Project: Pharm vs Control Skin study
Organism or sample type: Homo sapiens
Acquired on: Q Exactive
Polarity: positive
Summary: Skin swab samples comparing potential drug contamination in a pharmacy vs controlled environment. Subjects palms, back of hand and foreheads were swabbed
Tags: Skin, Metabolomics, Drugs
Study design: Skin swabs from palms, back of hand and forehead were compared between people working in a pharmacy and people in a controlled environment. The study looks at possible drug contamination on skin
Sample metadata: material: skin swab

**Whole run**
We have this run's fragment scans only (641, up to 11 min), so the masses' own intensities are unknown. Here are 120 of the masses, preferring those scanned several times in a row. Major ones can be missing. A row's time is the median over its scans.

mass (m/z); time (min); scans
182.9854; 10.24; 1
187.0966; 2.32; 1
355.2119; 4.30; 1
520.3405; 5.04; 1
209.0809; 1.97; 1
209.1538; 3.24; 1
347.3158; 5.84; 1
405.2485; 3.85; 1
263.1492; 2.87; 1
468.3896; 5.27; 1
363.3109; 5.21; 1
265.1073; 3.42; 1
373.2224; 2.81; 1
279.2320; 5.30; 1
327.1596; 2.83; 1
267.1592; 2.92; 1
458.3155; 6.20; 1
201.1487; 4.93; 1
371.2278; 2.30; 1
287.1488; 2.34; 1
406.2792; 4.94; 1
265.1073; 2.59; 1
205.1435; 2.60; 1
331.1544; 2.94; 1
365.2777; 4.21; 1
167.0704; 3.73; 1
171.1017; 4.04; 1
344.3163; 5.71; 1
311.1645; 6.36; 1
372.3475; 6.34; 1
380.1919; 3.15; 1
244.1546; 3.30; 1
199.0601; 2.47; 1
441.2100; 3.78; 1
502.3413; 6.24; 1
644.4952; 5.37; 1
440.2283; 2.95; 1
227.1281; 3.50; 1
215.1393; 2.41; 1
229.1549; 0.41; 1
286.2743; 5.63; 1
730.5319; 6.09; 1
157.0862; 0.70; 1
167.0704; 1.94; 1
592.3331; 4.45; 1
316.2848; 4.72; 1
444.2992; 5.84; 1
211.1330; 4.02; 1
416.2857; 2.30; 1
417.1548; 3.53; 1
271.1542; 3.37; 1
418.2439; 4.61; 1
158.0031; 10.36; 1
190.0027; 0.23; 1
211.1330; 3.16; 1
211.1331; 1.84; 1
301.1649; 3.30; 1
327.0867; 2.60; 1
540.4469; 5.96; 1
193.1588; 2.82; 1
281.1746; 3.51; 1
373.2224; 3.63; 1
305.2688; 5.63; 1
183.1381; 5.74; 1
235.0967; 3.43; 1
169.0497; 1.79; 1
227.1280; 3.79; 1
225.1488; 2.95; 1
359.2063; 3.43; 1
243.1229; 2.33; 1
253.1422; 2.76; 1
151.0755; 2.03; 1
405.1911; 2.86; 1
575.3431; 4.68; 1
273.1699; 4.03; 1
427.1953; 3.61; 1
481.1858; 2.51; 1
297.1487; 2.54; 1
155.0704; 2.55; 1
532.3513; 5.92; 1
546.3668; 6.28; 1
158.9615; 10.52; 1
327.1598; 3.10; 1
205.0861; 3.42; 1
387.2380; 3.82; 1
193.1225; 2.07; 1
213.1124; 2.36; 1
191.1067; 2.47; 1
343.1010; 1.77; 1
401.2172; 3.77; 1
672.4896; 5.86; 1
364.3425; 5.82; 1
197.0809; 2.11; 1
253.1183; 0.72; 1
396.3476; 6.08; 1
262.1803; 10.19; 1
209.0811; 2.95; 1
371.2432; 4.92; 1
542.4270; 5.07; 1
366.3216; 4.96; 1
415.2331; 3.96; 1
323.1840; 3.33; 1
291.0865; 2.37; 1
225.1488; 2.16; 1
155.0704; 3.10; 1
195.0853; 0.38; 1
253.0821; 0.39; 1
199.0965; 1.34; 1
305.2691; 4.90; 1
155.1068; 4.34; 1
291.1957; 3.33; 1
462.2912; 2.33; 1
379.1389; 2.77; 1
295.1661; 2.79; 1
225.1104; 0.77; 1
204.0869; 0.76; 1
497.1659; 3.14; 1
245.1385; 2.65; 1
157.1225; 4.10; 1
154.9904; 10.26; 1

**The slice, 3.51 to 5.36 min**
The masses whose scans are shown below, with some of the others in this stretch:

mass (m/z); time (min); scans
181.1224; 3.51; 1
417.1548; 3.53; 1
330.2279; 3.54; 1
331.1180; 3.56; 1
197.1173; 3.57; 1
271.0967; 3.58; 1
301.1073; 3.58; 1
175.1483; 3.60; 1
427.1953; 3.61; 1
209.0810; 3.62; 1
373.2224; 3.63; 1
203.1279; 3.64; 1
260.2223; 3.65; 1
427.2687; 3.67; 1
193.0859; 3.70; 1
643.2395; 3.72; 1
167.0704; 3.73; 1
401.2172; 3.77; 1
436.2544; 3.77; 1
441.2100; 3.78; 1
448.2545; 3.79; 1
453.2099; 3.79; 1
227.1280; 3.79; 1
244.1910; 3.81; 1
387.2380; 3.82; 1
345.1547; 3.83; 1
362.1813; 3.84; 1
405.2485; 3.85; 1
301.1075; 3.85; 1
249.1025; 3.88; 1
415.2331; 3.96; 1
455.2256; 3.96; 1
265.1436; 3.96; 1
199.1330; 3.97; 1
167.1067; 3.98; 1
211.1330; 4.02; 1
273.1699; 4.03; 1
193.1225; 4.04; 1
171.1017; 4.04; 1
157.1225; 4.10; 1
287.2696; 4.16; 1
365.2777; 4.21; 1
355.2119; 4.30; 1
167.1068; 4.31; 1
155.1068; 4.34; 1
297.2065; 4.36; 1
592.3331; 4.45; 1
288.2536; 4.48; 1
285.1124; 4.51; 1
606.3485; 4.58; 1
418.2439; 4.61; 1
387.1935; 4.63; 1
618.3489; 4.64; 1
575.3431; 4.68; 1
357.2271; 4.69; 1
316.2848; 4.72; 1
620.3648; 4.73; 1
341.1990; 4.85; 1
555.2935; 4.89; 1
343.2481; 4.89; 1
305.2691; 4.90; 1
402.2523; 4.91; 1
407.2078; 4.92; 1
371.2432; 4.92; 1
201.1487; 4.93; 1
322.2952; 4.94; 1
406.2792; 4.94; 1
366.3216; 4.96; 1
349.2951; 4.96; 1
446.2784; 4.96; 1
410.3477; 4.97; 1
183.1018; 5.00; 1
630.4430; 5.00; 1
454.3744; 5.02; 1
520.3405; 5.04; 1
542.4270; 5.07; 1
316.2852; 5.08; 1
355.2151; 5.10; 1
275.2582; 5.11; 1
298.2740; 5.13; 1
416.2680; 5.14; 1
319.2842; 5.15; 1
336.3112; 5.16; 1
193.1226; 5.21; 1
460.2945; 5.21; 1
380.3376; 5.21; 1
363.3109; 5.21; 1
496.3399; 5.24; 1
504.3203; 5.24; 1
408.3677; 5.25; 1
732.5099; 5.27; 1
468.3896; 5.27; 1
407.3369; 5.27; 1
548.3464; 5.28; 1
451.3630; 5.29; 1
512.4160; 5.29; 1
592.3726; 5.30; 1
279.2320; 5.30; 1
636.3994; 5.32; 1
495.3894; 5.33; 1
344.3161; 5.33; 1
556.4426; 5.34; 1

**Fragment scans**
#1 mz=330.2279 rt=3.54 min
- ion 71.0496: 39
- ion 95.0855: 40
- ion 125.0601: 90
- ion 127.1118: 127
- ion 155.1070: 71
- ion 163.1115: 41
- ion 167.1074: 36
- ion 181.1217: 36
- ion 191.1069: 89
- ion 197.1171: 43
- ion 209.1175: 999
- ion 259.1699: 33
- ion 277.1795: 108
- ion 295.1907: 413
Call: C17H32NO5+; most likely C17H28O5 as [M+NH4]+. No structure assigned. Much of the strong signal is not assigned to this ion.

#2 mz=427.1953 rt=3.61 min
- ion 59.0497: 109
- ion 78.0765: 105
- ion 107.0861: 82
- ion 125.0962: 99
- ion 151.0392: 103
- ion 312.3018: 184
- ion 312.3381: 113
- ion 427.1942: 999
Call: Best ion formula, uncertain: C19H32NaO9+. This ion alone may not settle the call.

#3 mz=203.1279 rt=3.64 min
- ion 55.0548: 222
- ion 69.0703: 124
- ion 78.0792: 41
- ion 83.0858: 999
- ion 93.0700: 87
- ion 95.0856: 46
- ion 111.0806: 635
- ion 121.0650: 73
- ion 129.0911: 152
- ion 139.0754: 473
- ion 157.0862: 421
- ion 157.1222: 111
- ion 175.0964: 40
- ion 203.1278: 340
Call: [M+H]+ of C10H18O4; best candidate, uncertain: 8-ethoxy-8-oxooctanoic acid, CCOC(=O)CCCCCCC(=O)O. (p = 0.69). Likely class: Fatty Acyls.
Peak formulas, by exact mass: 203.1278 C10H19O4+ precursor | 175.0964 C8H15O4+ (C2H4 lost) | 157.1222 C9H17O2+ (CH2O2 lost) | 157.0862 C8H13O3+ (C2H6O lost) | 139.0754 C8H11O2+ | 129.0911 C7H13O2+ (C3H6O2 lost) | 121.0650 C8H9O+ | 111.0806 C7H11O+ (C3H8O3 lost) | 95.0856 C7H11+ | 93.0700 C7H9+ | 83.0858 C6H11+ | 69.0703 C5H9+ | 55.0548 C4H7+
Candidates for C10H18O4 [M+H]+, with the chance of each: 8-ethoxy-8-oxooctanoic acid, CCOC(=O)CCCCCCC(=O)O 69% | Sebacic acid, O=C(O)CCCCCCCCC(=O)O 4% | other 27%

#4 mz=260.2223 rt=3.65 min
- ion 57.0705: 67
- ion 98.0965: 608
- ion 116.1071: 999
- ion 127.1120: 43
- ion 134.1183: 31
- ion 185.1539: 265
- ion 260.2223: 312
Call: [M+H]+ of C14H29NO3; best candidate, uncertain: N,N-bis(2-hydroxypropyl)octanamide, CCCCCCCC(=O)N(CC(C)O)CC(C)O. (p = 0.60). Likely class: Fatty Acyls.
Peak formulas, by exact mass: 260.2223 C14H30NO3+ precursor | 185.1539 C11H21O2+ (C3H9NO lost) | 127.1120 C8H15O+ | 116.1071 C6H14NO+ | 98.0965 C6H12N+ | 57.0705 C4H9+
Candidates for C14H29NO3 [M+H]+, with the chance of each: N,N-bis(2-hydroxypropyl)octanamide, CCCCCCCC(=O)N(CC(C)O)CC(C)O 60% | other 40%

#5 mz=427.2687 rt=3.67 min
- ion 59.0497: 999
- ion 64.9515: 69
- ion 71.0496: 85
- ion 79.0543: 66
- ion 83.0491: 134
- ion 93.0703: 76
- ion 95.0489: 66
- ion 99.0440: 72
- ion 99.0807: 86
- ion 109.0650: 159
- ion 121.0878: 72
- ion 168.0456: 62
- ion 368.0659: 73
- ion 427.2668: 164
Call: Formula candidates: C23H39O7+, score 0.56. Assuming C23H39O7+: assigned ions: 109.0650 C7H9O+, 99.0807 C6H11O+, 99.0440 C5H7O2+, 95.0489 C6H7O+, 93.0703 C7H9+, 83.0491 C5H7O+, 79.0543 C6H7+, 71.0496 C4H7O+, 59.0497 C3H7O+.

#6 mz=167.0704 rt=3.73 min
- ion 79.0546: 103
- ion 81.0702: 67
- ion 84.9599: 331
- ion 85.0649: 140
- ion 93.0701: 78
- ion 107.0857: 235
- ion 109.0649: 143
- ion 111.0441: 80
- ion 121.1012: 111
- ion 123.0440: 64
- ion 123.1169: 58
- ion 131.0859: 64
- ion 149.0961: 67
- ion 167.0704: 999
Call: C9H11O3+; most likely C9H10O3 as [M+H]+. No structure assigned. (p = 0.82).
Peak formulas, by exact mass: 167.0704 C9H11O3+ precursor | 123.0440 C7H7O2+ (C2H4O lost) | 111.0441 C6H7O2+ (C3H4O lost) | 109.0649 C7H9O+ (C2H2O2 lost) | 93.0701 C7H9+ (C2H2O3 lost) | 85.0649 C5H9O+ (C4H2O2 lost) | 81.0702 C6H9+ (C3H2O3 lost) | 79.0546 C6H7+ (C3H4O3 lost)

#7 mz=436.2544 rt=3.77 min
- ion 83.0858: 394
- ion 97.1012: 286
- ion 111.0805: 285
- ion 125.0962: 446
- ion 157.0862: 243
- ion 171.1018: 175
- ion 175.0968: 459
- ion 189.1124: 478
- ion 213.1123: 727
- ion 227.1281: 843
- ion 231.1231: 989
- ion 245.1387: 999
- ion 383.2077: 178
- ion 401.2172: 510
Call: Best ion formula, uncertain: C20H38NO9+.
Peak formulas, by exact mass: 401.2172 C20H33O8+ (H2O + NH3 lost) | 383.2077 C20H31O7+ (2 H2O + NH3 lost) | 245.1387 C12H21O5+ | 231.1231 C11H19O5+ | 227.1281 C12H19O4+ | 213.1123 C11H17O4+ | 189.1124 C9H17O4+ | 175.0968 C8H15O4+ | 171.1018 C9H15O3+ | 157.0862 C8H13O3+ | 125.0962 C8H13O+ | 111.0805 C7H11O+ | 97.1012 C7H13+ | 83.0858 C6H11+

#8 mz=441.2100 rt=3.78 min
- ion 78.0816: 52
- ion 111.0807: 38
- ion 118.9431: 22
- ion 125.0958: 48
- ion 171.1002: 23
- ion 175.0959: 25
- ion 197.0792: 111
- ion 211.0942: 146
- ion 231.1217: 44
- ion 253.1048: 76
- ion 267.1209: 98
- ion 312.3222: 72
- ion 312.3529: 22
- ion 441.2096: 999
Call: Best ion formula, uncertain: C20H34NaO9+.
Peak formulas, by exact mass: 441.2096 C20H34NaO9+ precursor | 267.1209 C12H20NaO5+ | 253.1048 C11H18NaO5+ | 211.0942 C9H16NaO4+ | 197.0792 C8H14NaO4+ | 175.0959 C8H15O4+ | 171.1002 C7H16NaO3+ | 125.0958 C8H13O+ | 111.0807 C7H11O+

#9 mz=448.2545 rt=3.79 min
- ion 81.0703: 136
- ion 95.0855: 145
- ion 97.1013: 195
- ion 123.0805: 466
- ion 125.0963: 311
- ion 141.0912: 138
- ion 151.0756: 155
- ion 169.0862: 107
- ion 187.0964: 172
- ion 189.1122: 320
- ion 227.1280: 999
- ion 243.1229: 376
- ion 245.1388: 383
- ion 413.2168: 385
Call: Best ion formula, uncertain: C21H38NO9+.
Peak formulas, by exact mass: 413.2168 C21H33O8+ (H2O + NH3 lost) | 245.1388 C12H21O5+ | 243.1229 C12H19O5+ | 227.1280 C12H19O4+ | 189.1122 C9H17O4+ | 187.0964 C9H15O4+ | 169.0862 C9H13O3+ | 151.0756 C9H11O2+ | 141.0912 C8H13O2+ | 125.0963 C8H13O+ | 123.0805 C8H11O+ | 97.1013 C7H13+ | 95.0855 C7H11+ | 81.0703 C6H9+

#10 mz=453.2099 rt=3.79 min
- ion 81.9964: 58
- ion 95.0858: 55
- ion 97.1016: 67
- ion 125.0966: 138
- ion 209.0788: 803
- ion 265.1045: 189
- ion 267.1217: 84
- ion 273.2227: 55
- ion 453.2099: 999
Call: C21H34NaO9+; most likely C21H34O9 as [M+Na]+. No structure assigned. (p = 0.75).
Peak formulas, by exact mass: 453.2099 C21H34NaO9+ precursor | 265.1045 C12H18NaO5+ | 209.0788 C9H14NaO4+ | 125.0966 C8H13O+ | 97.1016 C7H13+ | 95.0858 C7H11+

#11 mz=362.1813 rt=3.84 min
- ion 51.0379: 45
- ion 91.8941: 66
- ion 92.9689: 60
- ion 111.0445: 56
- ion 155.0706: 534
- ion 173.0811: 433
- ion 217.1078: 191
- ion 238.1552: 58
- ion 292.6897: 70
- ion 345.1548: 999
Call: [M+NH4]+ of C16H24O8; best candidate, uncertain: 1,4,11,14-tetraoxacycloicosane-5,10,15,20-tetrone, O=C1CCCCC(=O)OCCOC(=O)CCCCC(=O)OCCO1. (p = 0.53). Likely class: Carboxylic acids and derivatives.
Peak formulas, by exact mass: 345.1548 C16H25O8+ (NH3 lost) | 217.1078 C10H17O5+ | 173.0811 C8H13O4+ | 155.0706 C8H11O3+ | 111.0445 C6H7O2+
Candidates for C16H24O8 [M+NH4]+, with the chance of each: 1,4,11,14-tetraoxacycloicosane-5,10,15,20-tetrone, O=C1CCCCC(=O)OCCOC(=O)CCCCC(=O)OCCO1 53% | 1,6,11,16-tetraoxacycloicosane-2,5,12,15-tetrone, O=C1CCC(=O)OCCCCOC(=O)CCC(=O)OCCCCO1 3% | other 44%

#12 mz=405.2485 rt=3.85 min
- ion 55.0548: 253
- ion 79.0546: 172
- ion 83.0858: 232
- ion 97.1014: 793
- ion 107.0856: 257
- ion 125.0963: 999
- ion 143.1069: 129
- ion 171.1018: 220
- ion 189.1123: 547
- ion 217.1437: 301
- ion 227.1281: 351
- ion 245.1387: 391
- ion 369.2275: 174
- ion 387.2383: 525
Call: Best ion formula, uncertain: C20H37O8+.
Peak formulas, by exact mass: 387.2383 C20H35O7+ (H2O lost) | 369.2275 C20H33O6+ (2 H2O lost) | 245.1387 C12H21O5+ | 227.1281 C12H19O4+ | 217.1437 C11H21O4+ | 189.1123 C9H17O4+ | 171.1018 C9H15O3+ | 143.1069 C8H15O2+ | 125.0963 C8H13O+ | 107.0856 C8H11+ | 97.1014 C7H13+ | 83.0858 C6H11+ | 79.0546 C6H7+ | 55.0548 C4H7+

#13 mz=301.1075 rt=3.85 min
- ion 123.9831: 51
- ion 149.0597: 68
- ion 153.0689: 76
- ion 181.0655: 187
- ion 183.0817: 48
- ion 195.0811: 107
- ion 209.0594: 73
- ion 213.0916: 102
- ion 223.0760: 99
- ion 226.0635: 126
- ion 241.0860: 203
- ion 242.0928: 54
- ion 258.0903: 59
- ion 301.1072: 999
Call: C17H17O5+; most likely C17H16O5 as [M+H]+. No structure assigned. (p = 0.81).
Peak formulas, by exact mass: 301.1072 C17H17O5+ precursor | 241.0860 C15H13O3+ (C2H4O2 lost) | 226.0635 C14H10O3+• | 223.0760 C15H11O2+ (C2H6O3 lost) | 213.0916 C14H13O2+ (C3H4O3 lost) | 209.0594 C14H9O2+ (C3H8O3 lost) | 195.0811 C14H11O+ | 183.0817 C13H11O+ | 181.0655 C13H9O+ | 149.0597 C9H9O2+
Candidates for C17H16O5 [M+H]+, with the chance of each: COc1cc(C=Cc2cc(C=O)c(O)c(OC)c2)ccc1O 10% | other 90%

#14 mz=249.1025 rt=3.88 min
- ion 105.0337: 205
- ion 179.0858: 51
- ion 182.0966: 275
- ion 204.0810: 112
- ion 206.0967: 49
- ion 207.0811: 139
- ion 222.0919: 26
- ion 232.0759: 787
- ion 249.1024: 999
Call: [M+H]+ of C16H12N2O; best candidate, uncertain: 2-cyano-3,3-diphenylprop-2-enamide, N#CC(C(N)=O)=C(c1ccccc1)c1ccccc1. (p = 0.52).
Peak formulas, by exact mass: 249.1024 C16H13N2O+ precursor | 232.0759 C16H10NO+ (NH3 lost) | 207.0811 C15H11O+ (CH2N2 lost) | 206.0967 C15H12N+ (HNCO lost) | 204.0810 C15H10N+ (CH3NO lost) | 182.0966 C13H12N+ (C3HNO lost) | 179.0858 C14H11+ (C2H2N2O lost) | 105.0337 C7H5O+
Candidates for C16H12N2O [M+H]+, with the chance of each: 2-cyano-3,3-diphenylprop-2-enamide, N#CC(C(N)=O)=C(c1ccccc1)c1ccccc1 52% | 5-imino-3,4-diphenylpyrrol-2-one, N=C1NC(=O)C(c2ccccc2)=C1c1ccccc1 3% | other 45%

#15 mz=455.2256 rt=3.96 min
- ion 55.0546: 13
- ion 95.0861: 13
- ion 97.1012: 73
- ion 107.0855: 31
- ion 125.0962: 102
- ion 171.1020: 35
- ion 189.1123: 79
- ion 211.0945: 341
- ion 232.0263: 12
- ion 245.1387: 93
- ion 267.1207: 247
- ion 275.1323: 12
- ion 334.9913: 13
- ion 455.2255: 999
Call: Best ion formula, uncertain: C21H36NaO9+.
Peak formulas, by exact mass: 455.2255 C21H36NaO9+ precursor | 267.1207 C12H20NaO5+ | 245.1387 C12H21O5+ | 211.0945 C9H16NaO4+ | 189.1123 C9H17O4+ | 171.1020 C9H15O3+ | 125.0962 C8H13O+ | 107.0855 C8H11+ | 97.1012 C7H13+

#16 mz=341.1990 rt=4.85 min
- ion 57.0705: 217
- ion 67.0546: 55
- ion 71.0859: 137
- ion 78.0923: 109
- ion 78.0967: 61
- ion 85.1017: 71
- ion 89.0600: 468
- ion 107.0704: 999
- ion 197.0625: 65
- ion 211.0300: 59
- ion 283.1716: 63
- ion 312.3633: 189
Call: Small ions: 107.0704 C4H11O3+, 89.0600 C4H9O2+, 85.1017 C6H13+, 71.0859 C5H11+, 67.0546 C5H7+. Often a marker: 89.0600 (polyethylene glycol unit); isomers are possible.

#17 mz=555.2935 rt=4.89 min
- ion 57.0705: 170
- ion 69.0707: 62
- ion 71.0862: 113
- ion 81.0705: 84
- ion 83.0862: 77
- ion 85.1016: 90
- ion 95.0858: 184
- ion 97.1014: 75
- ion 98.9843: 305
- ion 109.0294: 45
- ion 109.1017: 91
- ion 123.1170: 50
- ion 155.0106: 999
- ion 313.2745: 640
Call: Probably LPI 16:0, C25H49O12P, as [M+H-H2O]+. (p = 0.81).
Peak formulas, by exact mass: 313.2745 C19H37O3+ | 155.0106 C3H8O5P+ | 123.1170 C9H15+ | 109.1017 C8H13+ | 109.0294 C6H5O2+ | 98.9843 H4O4P+ | 97.1014 C7H13+ | 95.0858 C7H11+ | 85.1016 C6H13+ | 83.0862 C6H11+ | 81.0705 C6H9+ | 71.0862 C5H11+ | 69.0707 C5H9+ | 57.0705 C4H9+

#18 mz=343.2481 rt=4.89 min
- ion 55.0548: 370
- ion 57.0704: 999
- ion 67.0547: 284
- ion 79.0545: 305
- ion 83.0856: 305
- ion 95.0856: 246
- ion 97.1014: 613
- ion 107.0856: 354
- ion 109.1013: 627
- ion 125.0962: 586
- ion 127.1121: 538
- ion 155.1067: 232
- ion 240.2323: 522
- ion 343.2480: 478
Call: Best ion formula, uncertain: C19H35O5+.
Peak formulas, by exact mass: 343.2480 C19H35O5+ precursor | 155.1067 C9H15O2+ | 127.1121 C8H15O+ | 125.0962 C8H13O+ | 109.1013 C8H13+ | 107.0856 C8H11+ | 97.1014 C7H13+ | 95.0856 C7H11+ | 83.0856 C6H11+ | 79.0545 C6H7+ | 67.0547 C5H7+ | 57.0704 C4H9+ | 55.0548 C4H7+

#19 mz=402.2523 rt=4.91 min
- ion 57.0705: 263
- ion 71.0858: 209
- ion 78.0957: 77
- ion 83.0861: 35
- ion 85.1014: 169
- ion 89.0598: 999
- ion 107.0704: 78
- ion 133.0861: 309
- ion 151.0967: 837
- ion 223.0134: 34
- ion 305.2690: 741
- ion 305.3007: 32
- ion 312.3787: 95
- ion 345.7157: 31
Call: Best ion formula, uncertain: C17H40NO7S+. (p = 0.81).
Peak formulas, by exact mass: 305.2690 C17H37O4+ (H3NO3S lost) | 151.0967 C6H15O4+ | 133.0861 C6H13O3+ | 107.0704 C4H11O3+ | 89.0598 C4H9O2+ | 85.1014 C6H13+ | 71.0858 C5H11+ | 57.0705 C4H9+
Candidates for C17H36O7S [M+NH4]+, with the chance of each: 2-[2-(2-undecoxyethoxy)ethoxy]ethyl hydrogen sulfate, CCCCCCCCCCCOCCOCCOCCOS(=O)(=O)O 38% | other 62%

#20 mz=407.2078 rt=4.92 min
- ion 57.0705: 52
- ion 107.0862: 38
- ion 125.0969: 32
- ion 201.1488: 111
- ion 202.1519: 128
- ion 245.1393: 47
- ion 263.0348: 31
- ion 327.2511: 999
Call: Best ion formula, uncertain: C17H36NaO7S+. This ion alone may not settle the call. (p = 0.79).
Peak formulas, by exact mass: 327.2511 C17H36NaO4+ (SO3 lost) | 201.1488 C11H21O3+ | 57.0705 C4H9+

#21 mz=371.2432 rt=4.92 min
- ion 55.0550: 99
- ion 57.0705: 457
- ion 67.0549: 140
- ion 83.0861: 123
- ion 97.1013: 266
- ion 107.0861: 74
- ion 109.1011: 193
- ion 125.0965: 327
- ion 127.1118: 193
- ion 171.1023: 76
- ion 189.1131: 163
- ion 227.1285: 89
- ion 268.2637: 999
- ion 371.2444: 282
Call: Best ion formula, uncertain: C20H35O6+. (p = 0.77).
Peak formulas, by exact mass: 371.2444 C20H35O6+ precursor | 227.1285 C12H19O4+ | 189.1131 C9H17O4+ | 171.1023 C9H15O3+ | 127.1118 C8H15O+ | 125.0965 C8H13O+ | 109.1011 C8H13+ | 107.0861 C8H11+ | 97.1013 C7H13+ | 83.0861 C6H11+ | 67.0549 C5H7+ | 57.0705 C4H9+ | 55.0550 C4H7+

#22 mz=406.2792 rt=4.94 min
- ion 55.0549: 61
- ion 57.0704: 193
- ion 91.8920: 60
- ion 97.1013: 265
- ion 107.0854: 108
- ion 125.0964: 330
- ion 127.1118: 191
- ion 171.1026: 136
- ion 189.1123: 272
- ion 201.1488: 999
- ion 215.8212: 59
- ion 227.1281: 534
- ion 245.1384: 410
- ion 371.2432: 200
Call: Best ion formula, uncertain: C20H40NO7+.
Peak formulas, by exact mass: 371.2432 C20H35O6+ (H2O + NH3 lost) | 245.1384 C12H21O5+ | 201.1488 C11H21O3+ | 189.1123 C9H17O4+ | 171.1026 C9H15O3+ | 127.1118 C8H15O+ | 125.0964 C8H13O+ | 107.0854 C8H11+ | 97.1013 C7H13+ | 57.0704 C4H9+ | 55.0549 C4H7+

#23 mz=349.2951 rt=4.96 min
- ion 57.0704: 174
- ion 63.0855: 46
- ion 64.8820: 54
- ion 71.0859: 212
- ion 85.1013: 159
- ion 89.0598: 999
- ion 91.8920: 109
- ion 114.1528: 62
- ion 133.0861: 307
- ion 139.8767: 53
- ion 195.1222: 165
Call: [M+H]+ of C19H40O5; a weak lead is 2-[2-[2-(2-undecoxyethoxy)ethoxy]ethoxy]ethanol, CCCCCCCCCCCOCCOCCOCCOCCO or something close to it. (p = 0.53). Likely class: Organooxygen compounds.
Peak formulas, by exact mass: 195.1222 C8H19O5+ | 85.1013 C6H13+ | 71.0859 C5H11+ | 57.0704 C4H9+
Candidates for C19H40O5 [M+H]+, with the chance of each: 2-[2-[2-(2-undecoxyethoxy)ethoxy]ethoxy]ethanol, CCCCCCCCCCCOCCOCCOCCOCCO 41% | other 59%

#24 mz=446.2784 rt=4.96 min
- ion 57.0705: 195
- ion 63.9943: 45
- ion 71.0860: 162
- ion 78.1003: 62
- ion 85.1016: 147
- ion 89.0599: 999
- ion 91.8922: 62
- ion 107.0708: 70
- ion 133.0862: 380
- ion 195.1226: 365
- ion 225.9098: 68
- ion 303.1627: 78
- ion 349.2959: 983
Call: [M+NH4]+ of C19H40O8S; a weak lead is CCCCCCCCCCCOCCOCCOCCOCCOS(=O)(=O)O or something close to it. (p = 0.58). Likely class: Organic sulfuric acids and derivatives.
Peak formulas, by exact mass: 349.2959 C19H41O5+ (H3NO3S lost) | 195.1226 C8H19O5+ | 133.0862 C6H13O3+ | 107.0708 C4H11O3+ | 89.0599 C4H9O2+ | 85.1016 C6H13+ | 71.0860 C5H11+ | 57.0705 C4H9+

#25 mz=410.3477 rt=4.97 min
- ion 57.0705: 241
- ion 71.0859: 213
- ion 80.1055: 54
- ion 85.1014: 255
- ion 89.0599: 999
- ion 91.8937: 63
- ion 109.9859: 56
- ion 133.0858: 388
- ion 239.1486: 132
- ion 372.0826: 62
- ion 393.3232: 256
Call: [M+NH4]+ of C21H44O6; a weak lead is 2-[2-[2-[2-(2-undecoxyethoxy)ethoxy]ethoxy]ethoxy]ethanol, CCCCCCCCCCCOCCOCCOCCOCCOCCO or something close to it. (p = 0.57). Likely class: Organooxygen compounds.
Peak formulas, by exact mass: 239.1486 C10H23O6+ | 85.1014 C6H13+ | 71.0859 C5H11+ | 57.0705 C4H9+

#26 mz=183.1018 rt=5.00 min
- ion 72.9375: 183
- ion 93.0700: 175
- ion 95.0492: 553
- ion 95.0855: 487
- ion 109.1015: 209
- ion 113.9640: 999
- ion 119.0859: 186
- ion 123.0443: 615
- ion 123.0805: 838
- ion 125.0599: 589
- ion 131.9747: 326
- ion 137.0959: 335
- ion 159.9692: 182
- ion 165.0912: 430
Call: C10H15O3+; most likely C10H14O3 as [M+H]+. No structure assigned. (p = 0.83).
Peak formulas, by exact mass: 165.0912 C10H13O2+ (H2O lost) | 137.0959 C9H13O+ (CH2O2 lost) | 125.0599 C7H9O2+ (C3H6O lost) | 123.0805 C8H11O+ (C2H4O2 lost) | 123.0443 C7H7O2+ (C3H8O lost) | 119.0859 C9H11+ (CH2O2 + H2O lost) | 109.1015 C8H13+ (C2H2O3 lost) | 95.0855 C7H11+ (C3H4O3 lost) | 95.0492 C6H7O+ (C4H8O2 lost) | 93.0700 C7H9+ (C3H6O3 lost)

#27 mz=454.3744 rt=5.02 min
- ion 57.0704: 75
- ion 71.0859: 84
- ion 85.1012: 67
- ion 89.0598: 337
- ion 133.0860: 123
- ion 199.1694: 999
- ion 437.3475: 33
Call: [M+NH4]+ of C23H48O7; a weak lead is CCCCCCCCCCCOCCOCCOCCOCCOCCOCCO or something close to it. (p = 0.51). Likely class: Organooxygen compounds.
Peak formulas, by exact mass: 199.1694 C12H23O2+ | 133.0860 C6H13O3+ | 89.0598 C4H9O2+ | 85.1012 C6H13+ | 71.0859 C5H11+ | 57.0704 C4H9+
Candidates for C23H48O7 [M+NH4]+, with the chance of each: CCCCCCCCCCCOCCOCCOCCOCCOCCOCCO 36% | CCCCCCCCCOCCOCCOCCOCCOCCOCCOCC (in silico) 6% | other 58%

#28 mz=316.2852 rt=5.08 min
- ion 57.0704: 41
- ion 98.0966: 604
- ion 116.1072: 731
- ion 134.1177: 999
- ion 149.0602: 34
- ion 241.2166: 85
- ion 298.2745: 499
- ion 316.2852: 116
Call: [M+H]+ of C18H37NO3; probably N,N-bis(2-hydroxypropyl)dodecanamide, CCCCCCCCCCCC(=O)N(CC(C)O)CC(C)O or a near isomer. (p = 0.76). Likely class: Fatty Acyls.
Peak formulas, by exact mass: 316.2852 C18H38NO3+ precursor | 298.2745 C18H36NO2+ (H2O lost) | 241.2166 C15H29O2+ (C3H9NO lost) | 134.1177 C6H16NO2+ | 116.1072 C6H14NO+ | 98.0966 C6H12N+ | 57.0704 C4H9+

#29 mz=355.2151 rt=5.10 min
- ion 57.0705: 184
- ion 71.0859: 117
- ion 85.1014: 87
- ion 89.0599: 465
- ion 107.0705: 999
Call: [M+H]+ of C16H34O6S; probably 2-(2-dodecoxyethoxy)ethyl hydrogen sulfate, CCCCCCCCCCCCOCCOCCOS(=O)(=O)O or a near isomer. (p = 0.72). Likely class: Organic sulfuric acids and derivatives.
Peak formulas, by exact mass: 107.0705 C4H11O3+ | 89.0599 C4H9O2+ | 85.1014 C6H13+ | 71.0859 C5H11+ | 57.0705 C4H9+

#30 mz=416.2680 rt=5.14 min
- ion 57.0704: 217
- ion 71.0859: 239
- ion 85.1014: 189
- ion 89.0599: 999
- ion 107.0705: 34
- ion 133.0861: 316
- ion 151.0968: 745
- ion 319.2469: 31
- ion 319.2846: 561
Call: [M+NH4]+ of C18H38O7S; a weak lead is 2-[2-(2-dodecoxyethoxy)ethoxy]ethyl hydrogen sulfate, CCCCCCCCCCCCOCCOCCOCCOS(=O)(=O)O or something close to it. (p = 0.69). Likely class: Organic sulfuric acids and derivatives.
Peak formulas, by exact mass: 319.2846 C18H39O4+ (H3NO3S lost) | 151.0968 C6H15O4+ | 133.0861 C6H13O3+ | 89.0599 C4H9O2+ | 85.1014 C6H13+ | 71.0859 C5H11+ | 57.0704 C4H9+

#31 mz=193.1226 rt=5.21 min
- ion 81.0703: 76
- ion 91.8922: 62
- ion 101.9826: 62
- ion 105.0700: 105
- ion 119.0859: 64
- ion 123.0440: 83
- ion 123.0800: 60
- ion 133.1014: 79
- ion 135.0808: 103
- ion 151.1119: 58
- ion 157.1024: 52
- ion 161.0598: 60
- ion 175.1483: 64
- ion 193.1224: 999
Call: C12H17O2+; most likely C12H16O2 as [M+H]+. No structure assigned. (p = 0.85).
Peak formulas, by exact mass: 193.1224 C12H17O2+ precursor | 151.1119 C10H15O+ (C2H2O lost) | 135.0808 C9H11O+ (C3H6O lost) | 133.1014 C10H13+ (C2H4O2 lost) | 123.0800 C8H11O+ (C4H6O lost) | 123.0440 C7H7O2+ (C5H10 lost) | 119.0859 C9H11+ (C3H6O2 lost) | 105.0700 C8H9+ (C4H8O2 lost) | 81.0703 C6H9+
Candidates, with the chance of each: Jasmonic acid, CCC=CCC1C(=O)CCC1CC(=O)O as [M+H-H2O]+ 14% | CC(C)=CC12C(=O)CC1CCC2C=O as [M+H]+ 9% | 10,10-dimethyl-3-oxatricyclo[7.1.1.02,7]undec-2(7)-en-4-one, CC1(C)C2CC3=C(OC(=O)CC3)C1C2 as [M+H]+ 7% | other 70%

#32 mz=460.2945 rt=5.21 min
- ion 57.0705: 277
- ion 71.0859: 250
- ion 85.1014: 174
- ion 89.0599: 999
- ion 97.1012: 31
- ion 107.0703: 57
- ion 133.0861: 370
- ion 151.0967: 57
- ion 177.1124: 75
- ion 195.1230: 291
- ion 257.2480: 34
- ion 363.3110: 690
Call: [M+NH4]+ of C20H42O8S; a weak lead is CCCCCCCCCCCCOCCOCCOCCOCCOS(=O)(=O)O or something close to it. (p = 0.56).
Peak formulas, by exact mass: 363.3110 C20H43O5+ (H3NO3S lost) | 195.1230 C8H19O5+ | 177.1124 C8H17O4+ | 151.0967 C6H15O4+ | 133.0861 C6H13O3+ | 107.0703 C4H11O3+ | 89.0599 C4H9O2+ | 85.1014 C6H13+ | 71.0859 C5H11+ | 57.0705 C4H9+

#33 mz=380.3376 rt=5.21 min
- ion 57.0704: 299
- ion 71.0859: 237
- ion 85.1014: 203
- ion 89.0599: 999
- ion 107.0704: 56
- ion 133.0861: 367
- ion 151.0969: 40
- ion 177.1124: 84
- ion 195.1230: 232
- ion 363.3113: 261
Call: [M+NH4]+ of C20H42O5; probably 3,6,9,12-Tetraoxatetracosan-1-ol, CCCCCCCCCCCCOCCOCCOCCOCCO or a near isomer. (p = 0.80). Likely class: Organooxygen compounds.
Peak formulas, by exact mass: 363.3113 C20H43O5+ (NH3 lost) | 195.1230 C8H19O5+ | 151.0969 C6H15O4+ | 107.0704 C4H11O3+ | 85.1014 C6H13+ | 71.0859 C5H11+ | 57.0704 C4H9+

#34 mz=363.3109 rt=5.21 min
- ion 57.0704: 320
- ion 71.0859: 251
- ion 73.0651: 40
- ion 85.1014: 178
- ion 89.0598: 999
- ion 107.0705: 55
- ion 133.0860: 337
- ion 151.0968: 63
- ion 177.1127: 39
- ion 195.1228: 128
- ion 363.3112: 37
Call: Appears at about the same time as scan 33, and together they fit one molecule, C20H42O5, as [M+NH4]+ there and [M+H]+ here. Level 2: 3,6,9,12-Tetraoxatetracosan-1-ol | C20H42O5 | [M+H]+ | C(COCCO)OCCOCCOCCCCCCCCCCCC Chain isomers are possible.
Peak formulas, by exact mass: 363.3112 C20H43O5+ precursor | 195.1228 C8H19O5+ | 151.0968 C6H15O4+ | 107.0705 C4H11O3+ | 85.1014 C6H13+ | 73.0651 C4H9O+ | 71.0859 C5H11+ | 57.0704 C4H9+

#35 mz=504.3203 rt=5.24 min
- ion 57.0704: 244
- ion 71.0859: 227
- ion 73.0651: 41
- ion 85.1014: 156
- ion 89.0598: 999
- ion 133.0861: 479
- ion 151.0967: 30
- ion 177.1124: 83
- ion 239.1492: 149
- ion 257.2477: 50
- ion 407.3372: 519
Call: [M+NH4]+ of C22H46O9S; probably C12-alkyl-5-ethoxy-sulfate, CCCCCCCCCCCCOCCOCCOCCOCCOCCOS(=O)(=O)O or a near isomer. (p = 0.73). Likely class: Organic sulfuric acids and derivatives.
Peak formulas, by exact mass: 407.3372 C22H47O6+ (H3NO3S lost) | 257.2477 C16H33O2+ | 239.1492 C10H23O6+ | 177.1124 C8H17O4+ | 133.0861 C6H13O3+ | 89.0598 C4H9O2+ | 85.1014 C6H13+ | 73.0651 C4H9O+ | 71.0859 C5H11+ | 57.0704 C4H9+

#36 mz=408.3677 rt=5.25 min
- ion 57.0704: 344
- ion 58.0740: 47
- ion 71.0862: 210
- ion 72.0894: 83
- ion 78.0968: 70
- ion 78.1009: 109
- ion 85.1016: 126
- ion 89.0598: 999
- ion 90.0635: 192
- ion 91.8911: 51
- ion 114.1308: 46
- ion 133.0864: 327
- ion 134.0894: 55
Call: [M+NH4]+ of C22H46O5; a weak lead is 2-[2-[2-(2-tetradecoxyethoxy)ethoxy]ethoxy]ethanol, CCCCCCCCCCCCCCOCCOCCOCCOCCO or something close to it. (p = 0.57). Likely class: Organooxygen compounds.
Peak formulas, by exact mass: 85.1016 C6H13+ | 71.0862 C5H11+ | 57.0704 C4H9+

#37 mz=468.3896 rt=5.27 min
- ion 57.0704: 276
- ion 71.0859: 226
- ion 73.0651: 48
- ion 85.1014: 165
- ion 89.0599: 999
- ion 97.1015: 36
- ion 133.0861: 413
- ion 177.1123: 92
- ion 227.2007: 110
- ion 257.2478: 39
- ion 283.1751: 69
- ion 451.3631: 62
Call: [M+NH4]+ of C24H50O7; a weak lead is Hexaethylene glycol monododecyl ether, CCCCCCCCCCCCOCCOCCOCCOCCOCCOCCO or something close to it. (p = 0.57). Likely class: Organooxygen compounds.
Peak formulas, by exact mass: 451.3631 C24H51O7+ (NH3 lost) | 283.1751 C12H27O7+ | 227.2007 C14H27O2+ | 85.1014 C6H13+ | 73.0651 C4H9O+ | 71.0859 C5H11+ | 57.0704 C4H9+

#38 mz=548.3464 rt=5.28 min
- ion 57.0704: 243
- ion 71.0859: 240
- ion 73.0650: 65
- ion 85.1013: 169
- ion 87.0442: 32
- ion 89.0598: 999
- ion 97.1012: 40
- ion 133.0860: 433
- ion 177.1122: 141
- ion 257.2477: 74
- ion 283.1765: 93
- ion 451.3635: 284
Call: [M+NH4]+ of C24H50O10S; a weak lead is CCCCCCCCCCCCOCCOCCOCCOCCOCCOCCOS(=O)(=O)O or something close to it. (p = 0.58). Likely class: Organic sulfuric acids and derivatives.
Peak formulas, by exact mass: 451.3635 C24H51O7+ (H3NO3S lost) | 283.1765 C12H27O7+ | 257.2477 C16H33O2+ | 177.1122 C8H17O4+ | 133.0860 C6H13O3+ | 89.0598 C4H9O2+ | 85.1013 C6H13+ | 73.0650 C4H9O+ | 71.0859 C5H11+ | 57.0704 C4H9+

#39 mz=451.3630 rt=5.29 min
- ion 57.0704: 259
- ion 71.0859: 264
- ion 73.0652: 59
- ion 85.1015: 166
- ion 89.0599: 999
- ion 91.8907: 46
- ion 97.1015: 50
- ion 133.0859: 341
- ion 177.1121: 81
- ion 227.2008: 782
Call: Comes out with scan 37, and together they fit one molecule, C24H50O7, as [M+NH4]+ there and [M+H]+ here. [M+H]+ of C24H50O7; a weak lead is Hexaethylene glycol monododecyl ether, CCCCCCCCCCCCOCCOCCOCCOCCOCCOCCO or something close to it. (p = 0.53).
Peak formulas, by exact mass: 227.2008 C14H27O2+ | 97.1015 C7H13+ | 85.1015 C6H13+ | 73.0652 C4H9O+ | 71.0859 C5H11+ | 57.0704 C4H9+

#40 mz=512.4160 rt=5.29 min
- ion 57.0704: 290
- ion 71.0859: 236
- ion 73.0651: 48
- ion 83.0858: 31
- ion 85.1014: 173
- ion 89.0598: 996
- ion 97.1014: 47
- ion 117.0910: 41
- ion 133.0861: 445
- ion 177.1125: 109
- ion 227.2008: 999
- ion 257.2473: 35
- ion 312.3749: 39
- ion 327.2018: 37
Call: [M+NH4]+ of C26H54O8; a weak lead is Dodecylheptaglycol, CCCCCCCCCCCCOCCOCCOCCOCCOCCOCCOCCO or something close to it. (p = 0.51). Likely class: Organooxygen compounds.
Peak formulas, by exact mass: 227.2008 C14H27O2+ | 177.1125 C8H17O4+ | 133.0861 C6H13O3+ | 117.0910 C6H13O2+ | 97.1014 C7H13+ | 89.0598 C4H9O2+ | 85.1014 C6H13+ | 73.0651 C4H9O+ | 71.0859 C5H11+ | 57.0704 C4H9+

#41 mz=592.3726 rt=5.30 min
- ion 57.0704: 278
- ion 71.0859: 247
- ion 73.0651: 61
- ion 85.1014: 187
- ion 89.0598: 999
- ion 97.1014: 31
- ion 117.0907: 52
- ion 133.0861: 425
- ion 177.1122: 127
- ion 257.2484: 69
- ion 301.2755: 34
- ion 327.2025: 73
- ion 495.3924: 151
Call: [M+NH4]+ of C26H54O11S; a weak lead is CCCCCCCCCCCCOCCOCCOCCOCCOCCOCCOCCOS(=O)(=O)O or something close to it. (p = 0.63). Likely class: Organic sulfuric acids and derivatives.
Peak formulas, by exact mass: 327.2025 C14H31O8+ | 257.2484 C16H33O2+ | 177.1122 C8H17O4+ | 133.0861 C6H13O3+ | 117.0907 C6H13O2+ | 89.0598 C4H9O2+ | 85.1014 C6H13+ | 73.0651 C4H9O+ | 71.0859 C5H11+ | 57.0704 C4H9+

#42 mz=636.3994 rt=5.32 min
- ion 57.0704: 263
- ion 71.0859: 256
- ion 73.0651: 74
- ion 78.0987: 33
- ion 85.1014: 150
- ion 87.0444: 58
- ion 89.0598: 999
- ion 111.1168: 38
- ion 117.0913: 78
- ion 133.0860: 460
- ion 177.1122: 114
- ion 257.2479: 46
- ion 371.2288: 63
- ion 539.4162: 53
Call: C28H62NO12S+; most likely C28H58O12S as [M+NH4]+. No structure assigned. (p = 0.82).
Peak formulas, by exact mass: 539.4162 C28H59O9+ (H3NO3S lost) | 371.2288 C16H35O9+ | 257.2479 C16H33O2+ | 177.1122 C8H17O4+ | 133.0860 C6H13O3+ | 117.0913 C6H13O2+ | 89.0598 C4H9O2+ | 87.0444 C4H7O2+ | 85.1014 C6H13+ | 73.0651 C4H9O+ | 71.0859 C5H11+ | 57.0704 C4H9+
Candidates for C28H58O12S [M+NH4]+, with the chance of each: CCCCCCCCCCCCOCCOCCOCCOCCOCCOCCOCCOCCOS(=O)(=O)O 50% | other 50%

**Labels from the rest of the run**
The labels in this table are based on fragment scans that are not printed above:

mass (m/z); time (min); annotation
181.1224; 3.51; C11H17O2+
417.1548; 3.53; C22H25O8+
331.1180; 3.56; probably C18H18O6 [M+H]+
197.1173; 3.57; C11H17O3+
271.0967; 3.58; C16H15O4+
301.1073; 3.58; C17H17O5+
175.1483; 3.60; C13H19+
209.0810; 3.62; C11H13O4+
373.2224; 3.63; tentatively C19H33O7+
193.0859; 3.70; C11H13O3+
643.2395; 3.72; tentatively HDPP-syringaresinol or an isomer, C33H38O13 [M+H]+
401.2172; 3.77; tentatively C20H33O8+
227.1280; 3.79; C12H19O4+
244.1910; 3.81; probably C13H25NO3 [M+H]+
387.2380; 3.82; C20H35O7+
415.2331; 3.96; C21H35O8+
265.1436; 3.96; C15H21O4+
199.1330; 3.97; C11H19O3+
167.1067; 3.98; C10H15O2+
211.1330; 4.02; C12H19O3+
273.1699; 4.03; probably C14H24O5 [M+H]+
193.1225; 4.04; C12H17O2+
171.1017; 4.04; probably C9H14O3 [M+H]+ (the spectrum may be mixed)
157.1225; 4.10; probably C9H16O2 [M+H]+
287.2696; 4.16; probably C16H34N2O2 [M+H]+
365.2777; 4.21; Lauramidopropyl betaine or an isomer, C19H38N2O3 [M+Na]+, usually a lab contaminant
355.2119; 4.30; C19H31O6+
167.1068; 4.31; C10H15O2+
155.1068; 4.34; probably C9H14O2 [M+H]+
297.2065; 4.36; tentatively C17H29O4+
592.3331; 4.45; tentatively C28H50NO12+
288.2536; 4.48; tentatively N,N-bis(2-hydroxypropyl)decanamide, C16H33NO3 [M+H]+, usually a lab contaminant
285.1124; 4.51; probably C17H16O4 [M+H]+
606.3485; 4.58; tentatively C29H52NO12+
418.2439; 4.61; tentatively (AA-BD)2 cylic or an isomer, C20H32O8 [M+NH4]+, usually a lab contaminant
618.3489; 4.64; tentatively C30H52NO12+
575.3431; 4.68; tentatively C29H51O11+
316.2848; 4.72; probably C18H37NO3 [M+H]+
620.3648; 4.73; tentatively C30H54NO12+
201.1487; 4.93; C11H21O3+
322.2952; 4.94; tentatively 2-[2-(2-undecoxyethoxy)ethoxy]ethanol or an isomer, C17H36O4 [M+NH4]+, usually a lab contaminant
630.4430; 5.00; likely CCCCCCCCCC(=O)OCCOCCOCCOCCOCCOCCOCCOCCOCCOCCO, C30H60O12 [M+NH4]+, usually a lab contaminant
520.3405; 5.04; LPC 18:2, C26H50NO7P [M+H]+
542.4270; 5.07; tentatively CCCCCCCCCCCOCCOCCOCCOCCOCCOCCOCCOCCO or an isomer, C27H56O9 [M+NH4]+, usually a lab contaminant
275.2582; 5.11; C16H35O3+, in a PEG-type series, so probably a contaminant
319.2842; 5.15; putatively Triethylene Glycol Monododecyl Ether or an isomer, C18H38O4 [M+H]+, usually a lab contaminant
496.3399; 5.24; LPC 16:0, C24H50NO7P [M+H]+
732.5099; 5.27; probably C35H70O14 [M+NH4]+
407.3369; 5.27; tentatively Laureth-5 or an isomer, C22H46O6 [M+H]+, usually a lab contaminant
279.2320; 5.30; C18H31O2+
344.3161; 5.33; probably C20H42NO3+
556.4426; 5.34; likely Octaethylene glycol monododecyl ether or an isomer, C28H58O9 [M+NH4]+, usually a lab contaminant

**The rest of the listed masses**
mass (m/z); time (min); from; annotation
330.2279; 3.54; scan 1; probably C17H28O5 [M+NH4]+ (the spectrum may be mixed)
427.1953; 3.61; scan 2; tentatively C19H32NaO9+
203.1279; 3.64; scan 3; tentatively 8-ethoxy-8-oxooctanoic acid, C10H18O4 [M+H]+
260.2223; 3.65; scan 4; tentatively N,N-bis(2-hydroxypropyl)octanamide, C14H29NO3 [M+H]+, usually a lab contaminant
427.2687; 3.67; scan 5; not assigned
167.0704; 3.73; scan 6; probably C9H10O3 [M+H]+
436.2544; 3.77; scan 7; tentatively C20H38NO9+
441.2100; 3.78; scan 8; tentatively C20H34NaO9+
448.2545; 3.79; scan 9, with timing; probably [M+NH4]+ of the molecule that gives 453.2099 (C21H34O9)
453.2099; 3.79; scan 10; probably C21H34O9 [M+Na]+
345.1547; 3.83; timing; probably [M+H]+ of the molecule that gives 362.1813 (C16H24O8), usually a lab contaminant
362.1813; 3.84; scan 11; tentatively 1,4,11,14-tetraoxacycloicosane-5,10,15,20-tetrone, C16H24O8 [M+NH4]+, usually a lab contaminant
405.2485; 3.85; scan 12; tentatively C20H37O8+
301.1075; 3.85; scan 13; probably C17H16O5 [M+H]+
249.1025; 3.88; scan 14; tentatively 2-cyano-3,3-diphenylprop-2-enamide, C16H12N2O [M+H]+
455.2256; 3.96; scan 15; tentatively C21H36NaO9+
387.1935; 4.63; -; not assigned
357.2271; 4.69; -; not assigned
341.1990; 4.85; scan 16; not assigned
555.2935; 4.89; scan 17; likely LPI 16:0, C25H49O12P [M+H-H2O]+
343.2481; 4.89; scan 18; tentatively C19H35O5+
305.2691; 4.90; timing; probably [M+H]+ of the molecule that gives 322.2952 (tentatively 2-[2-(2-undecoxyethoxy)ethoxy]ethanol or an isomer), usually a lab contaminant
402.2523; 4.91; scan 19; tentatively C17H40NO7S+
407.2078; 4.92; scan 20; tentatively C17H36NaO7S+
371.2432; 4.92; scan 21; tentatively C20H35O6+
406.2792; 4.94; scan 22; tentatively C20H40NO7+
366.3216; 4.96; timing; probably [M+NH4]+ of the molecule that gives 349.2951 (C19H40O5), usually a lab contaminant
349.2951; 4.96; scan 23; tentatively 2-[2-[2-(2-undecoxyethoxy)ethoxy]ethoxy]ethanol or an isomer, C19H40O5 [M+H]+, usually a lab contaminant
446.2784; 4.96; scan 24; tentatively CCCCCCCCCCCOCCOCCOCCOCCOS(=O)(=O)O or an isomer, C19H40O8S [M+NH4]+, usually a lab contaminant
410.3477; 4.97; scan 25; tentatively 2-[2-[2-[2-(2-undecoxyethoxy)ethoxy]ethoxy]ethoxy]ethanol or an isomer, C21H44O6 [M+NH4]+, usually a lab contaminant
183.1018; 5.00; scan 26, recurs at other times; probably C10H14O3 [M+H]+ (perhaps background, or a peak's tail)
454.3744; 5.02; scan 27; tentatively CCCCCCCCCCCOCCOCCOCCOCCOCCOCCO or an isomer, C23H48O7 [M+NH4]+, usually a lab contaminant
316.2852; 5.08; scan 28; likely N,N-bis(2-hydroxypropyl)dodecanamide or an isomer, C18H37NO3 [M+H]+, usually a lab contaminant
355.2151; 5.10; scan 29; likely 2-(2-dodecoxyethoxy)ethyl hydrogen sulfate or an isomer, C16H34O6S [M+H]+, usually a lab contaminant
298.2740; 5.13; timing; probably [M+H-H2O]+ of the molecule that gives 316.2852 (likely N,N-bis(2-hydroxypropyl)dodecanamide or an isomer), usually a lab contaminant
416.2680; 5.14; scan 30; tentatively 2-[2-(2-dodecoxyethoxy)ethoxy]ethyl hydrogen sulfate or an isomer, C18H38O7S [M+NH4]+, usually a lab contaminant
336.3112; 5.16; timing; probably [M+NH4]+ of the molecule that gives 319.2842 (putatively Triethylene Glycol Monododecyl Ether or an isomer), usually a lab contaminant
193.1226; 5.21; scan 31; probably C12H16O2 [M+H]+
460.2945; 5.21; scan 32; tentatively CCCCCCCCCCCCOCCOCCOCCOCCOS(=O)(=O)O or an isomer, C20H42O8S [M+NH4]+, usually a lab contaminant
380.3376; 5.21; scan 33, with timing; probably [M+NH4]+ of the molecule that gives 363.3109 (putatively 3,6,9,12-Tetraoxatetracosan-1-ol or an isomer), usually a lab contaminant
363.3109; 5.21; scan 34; putatively 3,6,9,12-Tetraoxatetracosan-1-ol or an isomer, C20H42O5 [M+H]+, usually a lab contaminant
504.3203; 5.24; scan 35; likely C12-alkyl-5-ethoxy-sulfate or an isomer, C22H46O9S [M+NH4]+, usually a lab contaminant
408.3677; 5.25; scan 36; tentatively 2-[2-[2-(2-tetradecoxyethoxy)ethoxy]ethoxy]ethanol or an isomer, C22H46O5 [M+NH4]+, usually a lab contaminant
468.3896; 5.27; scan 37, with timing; probably [M+NH4]+ of the molecule that gives 451.3630 (tentatively Hexaethylene glycol monododecyl ether or an isomer), usually a lab contaminant
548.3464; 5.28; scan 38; tentatively CCCCCCCCCCCCOCCOCCOCCOCCOCCOCCOS(=O)(=O)O or an isomer, C24H50O10S [M+NH4]+, usually a lab contaminant
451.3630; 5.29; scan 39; tentatively Hexaethylene glycol monododecyl ether or an isomer, C24H50O7 [M+H]+, usually a lab contaminant
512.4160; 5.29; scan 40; tentatively Dodecylheptaglycol or an isomer, C26H54O8 [M+NH4]+, usually a lab contaminant
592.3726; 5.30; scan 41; tentatively CCCCCCCCCCCCOCCOCCOCCOCCOCCOCCOCCOS(=O)(=O)O or an isomer, C26H54O11S [M+NH4]+, usually a lab contaminant
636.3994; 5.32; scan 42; probably C28H58O12S [M+NH4]+, in a PEG-type series, so probably a contaminant
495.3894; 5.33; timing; probably [M+H]+ of the molecule that gives 512.4160 (tentatively Dodecylheptaglycol or an isomer), usually a lab contaminant

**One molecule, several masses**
- At 3.79 min, 2 masses probably come from one molecule, C21H34O9: 453.2099 [M+Na]+ and 448.2545 [M+NH4]+.
- At 3.84 min, 2 masses probably come from one molecule, tentatively 1,4,11,14-tetraoxacycloicosane-5,10,15,20-tetrone (C16H24O8), usually a lab contaminant: 362.1813 [M+NH4]+ and 345.1547 [M+H]+.
- At 4.94 min, 2 masses probably come from one molecule, tentatively 2-[2-(2-undecoxyethoxy)ethoxy]ethanol or an isomer (C17H36O4), usually a lab contaminant: 322.2952 [M+NH4]+ and 305.2691 [M+H]+.
- At 4.96 min, 2 masses probably come from one molecule, tentatively 2-[2-[2-(2-undecoxyethoxy)ethoxy]ethoxy]ethanol or an isomer (C19H40O5), usually a lab contaminant: 349.2951 [M+H]+ and 366.3216 [M+NH4]+.
- At 5.08 min, 2 masses probably come from one molecule, likely N,N-bis(2-hydroxypropyl)dodecanamide or an isomer (C18H37NO3), usually a lab contaminant: 316.2852 [M+H]+ and 298.2740 [M+H-H2O]+.
- At 5.15 min, 2 masses probably come from one molecule, putatively Triethylene Glycol Monododecyl Ether or an isomer (C18H38O4), usually a lab contaminant: 319.2842 [M+H]+ and 336.3112 [M+NH4]+.
- At 5.21 min, 2 masses probably come from one molecule, putatively 3,6,9,12-Tetraoxatetracosan-1-ol or an isomer (C20H42O5), usually a lab contaminant: 363.3109 [M+H]+ and 380.3376 [M+NH4]+.
- At 5.29 min, 2 masses probably come from one molecule, tentatively Hexaethylene glycol monododecyl ether or an isomer (C24H50O7), usually a lab contaminant: 451.3630 [M+H]+ and 468.3896 [M+NH4]+.
- At 5.29 min, 2 masses probably come from one molecule, tentatively Dodecylheptaglycol or an isomer (C26H54O8), usually a lab contaminant: 512.4160 [M+NH4]+ and 495.3894 [M+H]+.